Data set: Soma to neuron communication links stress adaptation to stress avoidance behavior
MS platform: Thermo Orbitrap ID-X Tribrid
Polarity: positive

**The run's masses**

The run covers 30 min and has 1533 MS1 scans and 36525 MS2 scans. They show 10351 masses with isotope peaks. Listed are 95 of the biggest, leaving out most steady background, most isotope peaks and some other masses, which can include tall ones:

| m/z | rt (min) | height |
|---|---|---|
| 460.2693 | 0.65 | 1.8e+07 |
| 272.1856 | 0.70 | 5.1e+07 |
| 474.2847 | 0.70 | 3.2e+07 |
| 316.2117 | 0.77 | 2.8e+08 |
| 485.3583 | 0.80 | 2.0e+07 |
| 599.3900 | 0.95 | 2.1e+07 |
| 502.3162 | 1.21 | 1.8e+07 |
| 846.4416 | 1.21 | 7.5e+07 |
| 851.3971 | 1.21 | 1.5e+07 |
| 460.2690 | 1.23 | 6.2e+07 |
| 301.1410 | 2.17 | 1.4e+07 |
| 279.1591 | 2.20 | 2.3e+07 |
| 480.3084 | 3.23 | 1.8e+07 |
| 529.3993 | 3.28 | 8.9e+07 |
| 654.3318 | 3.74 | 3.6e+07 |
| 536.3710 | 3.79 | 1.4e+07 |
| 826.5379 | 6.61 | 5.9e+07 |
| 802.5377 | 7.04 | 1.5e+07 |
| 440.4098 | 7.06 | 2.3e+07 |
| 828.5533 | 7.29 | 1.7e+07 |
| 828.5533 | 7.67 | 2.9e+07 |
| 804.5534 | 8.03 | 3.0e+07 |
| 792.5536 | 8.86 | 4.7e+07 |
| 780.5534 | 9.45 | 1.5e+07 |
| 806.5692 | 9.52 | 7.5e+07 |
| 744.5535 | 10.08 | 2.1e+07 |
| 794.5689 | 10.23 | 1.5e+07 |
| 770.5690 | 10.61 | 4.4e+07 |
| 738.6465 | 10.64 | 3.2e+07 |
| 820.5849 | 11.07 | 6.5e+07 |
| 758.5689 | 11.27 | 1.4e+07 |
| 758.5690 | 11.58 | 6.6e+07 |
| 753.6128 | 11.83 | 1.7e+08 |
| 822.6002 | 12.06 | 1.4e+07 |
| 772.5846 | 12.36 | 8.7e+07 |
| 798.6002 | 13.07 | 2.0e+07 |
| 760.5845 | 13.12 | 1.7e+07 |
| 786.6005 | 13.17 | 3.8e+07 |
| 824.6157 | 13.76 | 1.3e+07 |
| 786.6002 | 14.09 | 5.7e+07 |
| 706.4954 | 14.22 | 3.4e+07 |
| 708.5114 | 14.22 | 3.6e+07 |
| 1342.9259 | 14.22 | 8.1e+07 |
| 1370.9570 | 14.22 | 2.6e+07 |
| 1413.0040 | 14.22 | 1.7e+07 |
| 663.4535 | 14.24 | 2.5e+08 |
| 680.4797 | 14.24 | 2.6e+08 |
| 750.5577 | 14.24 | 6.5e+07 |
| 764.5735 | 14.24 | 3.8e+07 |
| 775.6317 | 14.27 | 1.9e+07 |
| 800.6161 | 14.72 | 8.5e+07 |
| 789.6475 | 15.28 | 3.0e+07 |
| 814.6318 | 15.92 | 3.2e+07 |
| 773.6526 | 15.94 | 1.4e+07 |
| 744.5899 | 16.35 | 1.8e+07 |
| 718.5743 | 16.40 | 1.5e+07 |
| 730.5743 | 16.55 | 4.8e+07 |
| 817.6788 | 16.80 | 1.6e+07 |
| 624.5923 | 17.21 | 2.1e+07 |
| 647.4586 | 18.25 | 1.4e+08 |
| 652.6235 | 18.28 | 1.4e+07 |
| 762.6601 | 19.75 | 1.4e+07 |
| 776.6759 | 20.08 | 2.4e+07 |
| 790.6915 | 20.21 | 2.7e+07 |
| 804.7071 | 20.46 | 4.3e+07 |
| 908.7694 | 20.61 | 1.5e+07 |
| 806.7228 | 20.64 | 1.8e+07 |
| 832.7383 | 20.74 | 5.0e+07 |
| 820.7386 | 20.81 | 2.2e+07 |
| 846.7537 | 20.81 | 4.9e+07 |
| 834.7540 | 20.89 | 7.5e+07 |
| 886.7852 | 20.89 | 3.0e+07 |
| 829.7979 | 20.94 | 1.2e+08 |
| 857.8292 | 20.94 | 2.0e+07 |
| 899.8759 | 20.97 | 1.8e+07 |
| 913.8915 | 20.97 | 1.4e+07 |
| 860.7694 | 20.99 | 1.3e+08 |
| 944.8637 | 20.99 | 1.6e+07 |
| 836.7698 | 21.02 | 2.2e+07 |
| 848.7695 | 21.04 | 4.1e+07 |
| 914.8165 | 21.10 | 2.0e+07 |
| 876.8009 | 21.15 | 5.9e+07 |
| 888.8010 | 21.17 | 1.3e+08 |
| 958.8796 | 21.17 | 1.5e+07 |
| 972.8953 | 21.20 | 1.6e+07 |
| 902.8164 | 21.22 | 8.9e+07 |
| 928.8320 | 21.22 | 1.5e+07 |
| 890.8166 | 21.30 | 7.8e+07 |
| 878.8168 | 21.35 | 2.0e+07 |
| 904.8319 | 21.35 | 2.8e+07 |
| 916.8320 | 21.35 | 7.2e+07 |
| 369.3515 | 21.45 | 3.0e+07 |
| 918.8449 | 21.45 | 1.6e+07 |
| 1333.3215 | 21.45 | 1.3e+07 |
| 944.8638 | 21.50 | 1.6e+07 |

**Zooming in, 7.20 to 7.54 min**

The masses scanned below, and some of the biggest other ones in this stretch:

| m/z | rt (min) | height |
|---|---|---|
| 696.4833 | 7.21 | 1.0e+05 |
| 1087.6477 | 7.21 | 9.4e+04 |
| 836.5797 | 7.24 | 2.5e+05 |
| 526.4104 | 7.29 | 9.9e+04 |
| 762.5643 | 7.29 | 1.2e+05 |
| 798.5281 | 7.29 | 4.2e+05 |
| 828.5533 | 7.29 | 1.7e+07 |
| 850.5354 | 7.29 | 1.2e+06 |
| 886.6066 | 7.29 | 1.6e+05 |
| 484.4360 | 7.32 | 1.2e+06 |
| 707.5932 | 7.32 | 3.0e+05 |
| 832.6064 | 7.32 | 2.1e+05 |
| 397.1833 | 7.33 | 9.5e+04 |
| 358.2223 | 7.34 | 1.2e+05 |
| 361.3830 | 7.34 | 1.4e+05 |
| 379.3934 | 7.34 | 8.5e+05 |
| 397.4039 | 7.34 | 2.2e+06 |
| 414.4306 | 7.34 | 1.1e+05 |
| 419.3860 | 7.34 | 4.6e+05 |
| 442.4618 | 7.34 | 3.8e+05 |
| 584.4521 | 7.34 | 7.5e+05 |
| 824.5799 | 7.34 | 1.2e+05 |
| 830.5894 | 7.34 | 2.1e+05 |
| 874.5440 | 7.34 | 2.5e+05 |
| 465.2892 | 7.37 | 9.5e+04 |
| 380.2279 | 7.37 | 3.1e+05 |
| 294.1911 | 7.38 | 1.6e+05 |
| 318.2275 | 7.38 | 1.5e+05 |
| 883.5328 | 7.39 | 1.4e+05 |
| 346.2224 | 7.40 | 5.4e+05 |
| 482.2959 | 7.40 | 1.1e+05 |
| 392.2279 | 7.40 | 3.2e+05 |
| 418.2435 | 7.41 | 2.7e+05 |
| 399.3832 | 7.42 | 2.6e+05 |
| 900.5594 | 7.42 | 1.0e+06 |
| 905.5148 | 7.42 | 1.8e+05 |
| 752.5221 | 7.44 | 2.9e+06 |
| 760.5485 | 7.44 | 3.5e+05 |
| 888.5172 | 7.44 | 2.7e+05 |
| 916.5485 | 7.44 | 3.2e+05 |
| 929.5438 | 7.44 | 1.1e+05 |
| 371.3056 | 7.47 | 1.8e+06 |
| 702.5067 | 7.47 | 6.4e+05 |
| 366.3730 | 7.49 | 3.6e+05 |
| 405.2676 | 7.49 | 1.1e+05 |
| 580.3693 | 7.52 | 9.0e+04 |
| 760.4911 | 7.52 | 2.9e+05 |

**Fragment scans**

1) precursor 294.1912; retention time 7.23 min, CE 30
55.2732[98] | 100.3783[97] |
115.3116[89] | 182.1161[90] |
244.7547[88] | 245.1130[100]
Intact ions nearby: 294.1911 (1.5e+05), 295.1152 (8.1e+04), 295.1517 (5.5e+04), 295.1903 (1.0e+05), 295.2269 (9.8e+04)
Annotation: Ion formula probably C13H28NO6+. Possibly formed in the source. Some main peaks are unassigned, so the spectrum may be mixed.

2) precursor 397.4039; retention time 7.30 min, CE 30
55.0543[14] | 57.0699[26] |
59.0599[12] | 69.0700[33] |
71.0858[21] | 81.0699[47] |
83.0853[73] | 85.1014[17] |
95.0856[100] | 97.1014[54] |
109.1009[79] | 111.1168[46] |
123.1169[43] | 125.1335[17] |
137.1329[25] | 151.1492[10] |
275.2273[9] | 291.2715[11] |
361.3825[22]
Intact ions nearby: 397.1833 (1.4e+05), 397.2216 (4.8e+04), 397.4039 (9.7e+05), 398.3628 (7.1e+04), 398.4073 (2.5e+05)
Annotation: The ion is C26H53O2+. (p = 1.00). Likely class: Fatty Acyls.
Fragment ions: 361.3825 = C26H49+ (loss of 2 H2O); 137.1329 = C10H17+; 123.1169 = C9H15+; 111.1168 = C8H15+; 109.1009 = C8H13+; 97.1014 = C7H13+; 95.0856 = C7H11+; 85.1014 = C6H13+; 83.0853 = C6H11+; 81.0699 = C6H9+; 71.0858 = C5H11+; 69.0700 = C5H9+; 57.0699 = C4H9+; 55.0543 = C4H7+

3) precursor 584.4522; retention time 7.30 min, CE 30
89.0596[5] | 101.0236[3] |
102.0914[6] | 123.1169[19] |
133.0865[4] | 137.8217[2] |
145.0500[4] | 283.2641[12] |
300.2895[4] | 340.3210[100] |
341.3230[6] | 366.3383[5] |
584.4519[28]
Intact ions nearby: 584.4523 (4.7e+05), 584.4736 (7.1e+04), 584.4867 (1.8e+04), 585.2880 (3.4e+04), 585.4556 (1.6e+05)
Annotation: Likely formula C33H61NO7 ([M+H]+, ion C33H62NO7+). (p = 0.91). Likely class: Fatty Acyls.
Fragment ions: 584.4519 = C33H62NO7+ (precursor); 340.3210 = C21H42NO2+; 123.1169 = C9H15+; 102.0914 = C5H12NO+
Possible structures for C33H61NO7 [M+H]+ (probability): CCCCCCCCCCCCCCCC(=O)OCCN1C(C)(C)CC(OC(=O)CCC(=O)OCCO)CC1(C)C (in silico), p=19%; other, p=81%

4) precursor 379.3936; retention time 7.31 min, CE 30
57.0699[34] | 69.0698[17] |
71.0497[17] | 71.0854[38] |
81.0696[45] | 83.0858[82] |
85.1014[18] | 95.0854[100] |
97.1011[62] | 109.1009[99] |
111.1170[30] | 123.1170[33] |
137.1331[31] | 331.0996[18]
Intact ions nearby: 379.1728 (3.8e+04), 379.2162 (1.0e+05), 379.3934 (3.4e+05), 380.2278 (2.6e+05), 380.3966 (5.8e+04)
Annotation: The ion is C26H51O+. (p = 0.98).
Fragment ions: 137.1331 = C10H17+; 123.1170 = C9H15+; 111.1170 = C8H15+; 109.1009 = C8H13+; 97.1011 = C7H13+; 95.0854 = C7H11+; 85.1014 = C6H13+; 83.0858 = C6H11+; 81.0696 = C6H9+; 71.0854 = C5H11+; 71.0497 = C4H7O+; 69.0698 = C5H9+; 57.0699 = C4H9+

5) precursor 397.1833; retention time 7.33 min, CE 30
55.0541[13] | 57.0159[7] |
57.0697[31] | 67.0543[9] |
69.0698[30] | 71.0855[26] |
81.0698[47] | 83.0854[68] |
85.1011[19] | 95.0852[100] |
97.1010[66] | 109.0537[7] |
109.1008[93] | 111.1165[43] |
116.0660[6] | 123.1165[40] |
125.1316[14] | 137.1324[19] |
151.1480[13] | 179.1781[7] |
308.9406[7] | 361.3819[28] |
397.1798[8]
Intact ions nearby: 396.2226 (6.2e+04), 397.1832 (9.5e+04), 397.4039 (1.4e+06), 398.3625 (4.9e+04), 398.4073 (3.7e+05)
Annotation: Ion formula probably C18H30NaO8+. This spectrum alone may not be enough to confirm it. (p = 0.69) The spectrum may be mixed.
Fragment ions: 397.1798 = C18H30NaO8+ (precursor); 151.1480 = C11H19+; 137.1324 = C10H17+; 125.1316 = C9H17+; 123.1165 = C9H15+; 111.1165 = C8H15+; 109.1008 = C8H13+; 97.1010 = C7H13+; 95.0852 = C7H11+; 85.1011 = C6H13+; 83.0854 = C6H11+; 81.0698 = C6H9+; 71.0855 = C5H11+; 69.0698 = C5H9+; 67.0543 = C5H7+; 57.0697 = C4H9+; 55.0541 = C4H7+

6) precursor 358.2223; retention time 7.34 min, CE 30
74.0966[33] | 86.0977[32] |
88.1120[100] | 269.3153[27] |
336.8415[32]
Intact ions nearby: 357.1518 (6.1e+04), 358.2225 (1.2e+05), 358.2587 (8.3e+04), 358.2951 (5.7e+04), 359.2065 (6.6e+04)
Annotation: Ion formula probably C18H32NO6+. This ion alone may not settle the call. (p = 0.87) The spectrum may be mixed.
Fragment ions: 88.1120 = C5H14N+; 74.0966 = C4H12N+

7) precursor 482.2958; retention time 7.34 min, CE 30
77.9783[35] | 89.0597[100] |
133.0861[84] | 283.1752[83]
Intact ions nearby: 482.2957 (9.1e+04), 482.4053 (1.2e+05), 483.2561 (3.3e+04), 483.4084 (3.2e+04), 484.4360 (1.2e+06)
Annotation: The ion is C22H44NO10+. A better scan would help confirm this. (p = 0.95) The spectrum may be mixed.
Fragment ions: 283.1752 = C12H27O7+; 133.0861 = C6H13O3+; 89.0597 = C4H9O2+

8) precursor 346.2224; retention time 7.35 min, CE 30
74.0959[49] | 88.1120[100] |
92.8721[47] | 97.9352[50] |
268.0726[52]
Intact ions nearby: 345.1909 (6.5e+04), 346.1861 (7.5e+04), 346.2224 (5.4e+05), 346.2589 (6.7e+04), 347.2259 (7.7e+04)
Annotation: Ion formula probably C17H32NO6+. A better scan would help confirm this. (p = 0.88).
Fragment ions: 88.1120 = C5H14N+; 74.0959 = C4H12N+

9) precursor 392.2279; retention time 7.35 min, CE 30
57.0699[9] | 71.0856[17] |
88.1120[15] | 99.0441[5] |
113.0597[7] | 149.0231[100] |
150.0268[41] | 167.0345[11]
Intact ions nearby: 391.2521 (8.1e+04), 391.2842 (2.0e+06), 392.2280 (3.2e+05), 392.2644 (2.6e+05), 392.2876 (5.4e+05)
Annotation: Ion formula probably C18H34NO8+. This spectrum alone may not be enough to confirm it. (p = 0.73) The spectrum may be mixed.
Fragment ions: 167.0345 = C8H7O4+; 149.0231 = C8H5O3+; 113.0597 = C6H9O2+; 99.0441 = C5H7O2+; 71.0856 = C5H11+; 57.0699 = C4H9+

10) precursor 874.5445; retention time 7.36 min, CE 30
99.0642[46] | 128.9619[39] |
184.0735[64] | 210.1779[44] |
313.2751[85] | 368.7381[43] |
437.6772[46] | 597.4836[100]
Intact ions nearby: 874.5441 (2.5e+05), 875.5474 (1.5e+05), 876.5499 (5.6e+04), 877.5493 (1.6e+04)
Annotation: Formula only (level 4): ion C45H81NO13P+; adduct uncertain.
Fragment ions: 597.4836 = C32H70O7P+; 313.2751 = C22H35N+•; 184.0735 = C5H15NO4P+

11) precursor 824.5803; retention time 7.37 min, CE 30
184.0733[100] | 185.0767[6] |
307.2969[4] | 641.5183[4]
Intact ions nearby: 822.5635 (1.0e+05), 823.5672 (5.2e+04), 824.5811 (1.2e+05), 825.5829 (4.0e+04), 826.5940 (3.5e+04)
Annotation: Probably PC 38:5;O, C46H82NO9P, as [M+H]+. (p = 0.72).
Fragment ions: 184.0733 = C5H15NO4P+

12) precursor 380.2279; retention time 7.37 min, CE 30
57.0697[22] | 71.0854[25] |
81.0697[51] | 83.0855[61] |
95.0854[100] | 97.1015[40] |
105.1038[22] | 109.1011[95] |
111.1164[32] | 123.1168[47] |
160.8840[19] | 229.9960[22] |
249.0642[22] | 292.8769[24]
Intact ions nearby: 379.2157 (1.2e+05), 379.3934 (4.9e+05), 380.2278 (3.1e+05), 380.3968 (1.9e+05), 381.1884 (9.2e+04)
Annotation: Ion formula probably C17H34NO8+. This ion alone may not settle the call. (p = 0.82).
Fragment ions: 123.1168 = C9H15+; 111.1164 = C8H15+; 109.1011 = C8H13+; 97.1015 = C7H13+; 95.0854 = C7H11+; 83.0855 = C6H11+; 81.0697 = C6H9+; 71.0854 = C5H11+; 57.0697 = C4H9+

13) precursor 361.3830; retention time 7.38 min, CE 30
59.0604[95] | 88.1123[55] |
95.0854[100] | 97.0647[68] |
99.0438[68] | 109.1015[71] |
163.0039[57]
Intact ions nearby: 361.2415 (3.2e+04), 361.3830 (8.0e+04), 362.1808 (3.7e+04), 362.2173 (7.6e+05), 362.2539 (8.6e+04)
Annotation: Comes out with scan 2, which has this ion among its fragments, so it may be a piece broken off in the ion source. From this scan alone: Ion formula probably C26H49+. A better scan would help confirm this. Some main peaks are unassigned, so the spectrum may be mixed. The spectrum may be mixed.

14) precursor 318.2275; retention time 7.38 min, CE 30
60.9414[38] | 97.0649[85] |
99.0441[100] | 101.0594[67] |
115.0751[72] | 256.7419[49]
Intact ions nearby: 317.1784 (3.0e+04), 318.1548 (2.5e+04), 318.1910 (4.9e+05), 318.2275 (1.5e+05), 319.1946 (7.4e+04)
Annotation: Ion formula probably C16H32NO5+. A better scan would help confirm this. (p = 0.82) The spectrum may be mixed.
Fragment ions: 115.0751 = C6H11O2+; 101.0594 = C5H9O2+; 99.0441 = C5H7O2+; 97.0649 = C6H9O+

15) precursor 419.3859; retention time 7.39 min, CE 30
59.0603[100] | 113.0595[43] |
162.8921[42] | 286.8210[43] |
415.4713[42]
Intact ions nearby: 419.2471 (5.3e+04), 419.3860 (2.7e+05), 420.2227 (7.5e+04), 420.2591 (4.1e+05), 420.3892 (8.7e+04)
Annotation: Appears at about the same time as scan 2, and the two masses fit one molecule, C26H52O2, as [M+H]+ there and [M+Na]+ here. So this ion is probably C26H52NaO2+.

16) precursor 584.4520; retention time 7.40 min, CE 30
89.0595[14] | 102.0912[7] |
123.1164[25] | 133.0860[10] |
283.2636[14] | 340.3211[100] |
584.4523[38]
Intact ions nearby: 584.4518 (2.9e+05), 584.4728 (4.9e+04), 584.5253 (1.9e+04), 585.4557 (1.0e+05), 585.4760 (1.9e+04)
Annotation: Tentatively the lipid HexCer 27:1;O2 (C33H63NO8, [M+H-H2O]+). (p = 0.55).
Fragment ions: 584.4523 = C33H62NO7+ (precursor); 340.3211 = C21H42NO2+; 283.2636 = C18H35O2+; 123.1164 = C9H15+; 102.0912 = C5H12NO+

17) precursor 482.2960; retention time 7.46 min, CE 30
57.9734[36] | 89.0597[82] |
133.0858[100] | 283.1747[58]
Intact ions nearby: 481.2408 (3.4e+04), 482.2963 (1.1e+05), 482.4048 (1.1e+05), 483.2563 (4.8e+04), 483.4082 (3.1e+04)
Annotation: The ion is C22H44NO10+. A better scan would help confirm this. (p = 0.95) The spectrum may be mixed.
Fragment ions: 283.1747 = C12H27O7+; 133.0858 = C6H13O3+; 89.0597 = C4H9O2+

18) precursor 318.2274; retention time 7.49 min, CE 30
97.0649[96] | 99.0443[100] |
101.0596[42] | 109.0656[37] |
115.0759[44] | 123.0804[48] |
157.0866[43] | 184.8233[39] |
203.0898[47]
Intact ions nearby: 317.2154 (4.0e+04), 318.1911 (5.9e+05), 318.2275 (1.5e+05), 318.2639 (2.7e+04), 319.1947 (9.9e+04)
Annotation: Ion formula probably C16H32NO5+. (p = 0.83) The spectrum may be mixed.
Fragment ions: 157.0866 = C8H13O3+; 123.0804 = C8H11O+; 115.0759 = C6H11O2+; 109.0656 = C7H9O+; 101.0596 = C5H9O2+; 99.0443 = C5H7O2+; 97.0649 = C6H9O+

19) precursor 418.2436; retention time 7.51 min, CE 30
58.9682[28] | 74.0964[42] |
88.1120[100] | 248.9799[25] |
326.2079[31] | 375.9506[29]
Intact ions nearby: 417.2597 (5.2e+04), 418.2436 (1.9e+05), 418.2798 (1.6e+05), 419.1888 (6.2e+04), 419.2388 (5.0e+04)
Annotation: Small ions: 88.1120 C5H14N+, 74.0964 C4H12N+. Candidate ion formulas, none certain: C20H36NO8+, score 0.31. The spectrum may be mixed.

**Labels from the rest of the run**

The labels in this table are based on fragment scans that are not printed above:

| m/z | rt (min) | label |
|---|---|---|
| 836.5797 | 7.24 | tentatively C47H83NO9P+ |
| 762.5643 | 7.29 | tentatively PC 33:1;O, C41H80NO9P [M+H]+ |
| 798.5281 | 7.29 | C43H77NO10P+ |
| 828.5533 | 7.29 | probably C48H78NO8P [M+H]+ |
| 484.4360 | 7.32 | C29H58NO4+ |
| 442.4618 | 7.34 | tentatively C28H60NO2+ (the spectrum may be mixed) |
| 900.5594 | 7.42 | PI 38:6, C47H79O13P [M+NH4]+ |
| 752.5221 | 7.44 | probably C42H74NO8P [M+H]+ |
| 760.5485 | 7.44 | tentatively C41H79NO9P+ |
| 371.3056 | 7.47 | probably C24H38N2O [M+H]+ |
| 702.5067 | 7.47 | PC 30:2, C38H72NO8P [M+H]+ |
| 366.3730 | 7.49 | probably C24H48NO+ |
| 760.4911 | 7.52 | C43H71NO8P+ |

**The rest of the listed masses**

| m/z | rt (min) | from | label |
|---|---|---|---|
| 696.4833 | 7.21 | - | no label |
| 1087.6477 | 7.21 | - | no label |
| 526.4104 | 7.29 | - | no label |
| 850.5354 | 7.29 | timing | probably [M+Na]+ of the molecule that gives 828.5533 (C48H78NO8P) |
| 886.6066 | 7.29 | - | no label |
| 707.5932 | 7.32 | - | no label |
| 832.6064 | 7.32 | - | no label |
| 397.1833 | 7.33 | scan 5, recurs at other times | tentatively C18H30NaO8+ (the spectrum may be mixed) (perhaps background, or a peak's tail) |
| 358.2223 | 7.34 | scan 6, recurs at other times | tentatively C18H32NO6+ (the spectrum may be mixed) (perhaps background, or a peak's tail) |
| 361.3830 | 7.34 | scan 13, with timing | C26H49+, probably an in-source fragment of the molecule that gives 397.4039 (C26H52O2) |
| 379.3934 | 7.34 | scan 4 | C26H51O+ |
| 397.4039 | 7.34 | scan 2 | C26H53O2+, which with 419.3860, 414.4306 and 361.3830 fits [M+H]+ of C26H52O2 |
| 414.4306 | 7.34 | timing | probably [M+NH4]+ of the molecule that gives 397.4039 (C26H52O2) |
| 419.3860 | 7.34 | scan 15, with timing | probably [M+Na]+ of the molecule that gives 397.4039 (C26H52O2) |
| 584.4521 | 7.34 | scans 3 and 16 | tentatively HexCer 27:1;O2, C33H63NO8 [M+H-H2O]+ |
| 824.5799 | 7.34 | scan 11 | likely PC 38:5;O, C46H82NO9P [M+H]+ |
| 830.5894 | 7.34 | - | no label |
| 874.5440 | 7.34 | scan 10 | C45H81NO13P+ |
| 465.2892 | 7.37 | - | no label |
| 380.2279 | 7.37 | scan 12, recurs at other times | tentatively C17H34NO8+ (perhaps background, or a peak's tail) |
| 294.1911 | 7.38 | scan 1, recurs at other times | tentatively C13H28NO6+ (the spectrum may be mixed) (perhaps background, or a peak's tail) |
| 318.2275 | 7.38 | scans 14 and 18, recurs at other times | tentatively C16H32NO5+ (the spectrum may be mixed) (perhaps background, or a peak's tail) |
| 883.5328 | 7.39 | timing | probably [M+H]+ of the molecule that gives 900.5594 (PI 38:6) |
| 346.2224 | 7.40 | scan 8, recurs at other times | tentatively C17H32NO6+ (perhaps background, or a peak's tail) |
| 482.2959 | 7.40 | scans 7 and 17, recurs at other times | probably C22H44NO10+ (the spectrum may be mixed) (perhaps background, or a peak's tail) |
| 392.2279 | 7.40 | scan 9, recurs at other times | tentatively C18H34NO8+ (the spectrum may be mixed) (perhaps background, or a peak's tail) |
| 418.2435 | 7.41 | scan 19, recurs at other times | no label (perhaps background, or a peak's tail) |
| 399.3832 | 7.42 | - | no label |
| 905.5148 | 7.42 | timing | probably [M+Na]+ of the molecule that gives 900.5594 (PI 38:6) |
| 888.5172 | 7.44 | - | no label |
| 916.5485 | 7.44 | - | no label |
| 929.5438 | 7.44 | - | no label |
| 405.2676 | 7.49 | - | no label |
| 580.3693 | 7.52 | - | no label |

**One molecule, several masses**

- At 7.29 min, 2 masses probably come from one molecule, C48H78NO8P: 828.5533 [M+H]+ and 850.5354 [M+Na]+.
- At 7.34 min, 4 masses probably come from one molecule, C26H52O2: 397.4039 [M+H]+, 419.3860 [M+Na]+, 414.4306 [M+NH4]+ and 361.3830 fragment.
- At 7.42 min, 3 masses probably come from one molecule, PI 38:6 (C47H79O13P): 900.5594 [M+NH4]+, 883.5328 [M+H]+ and 905.5148 [M+Na]+.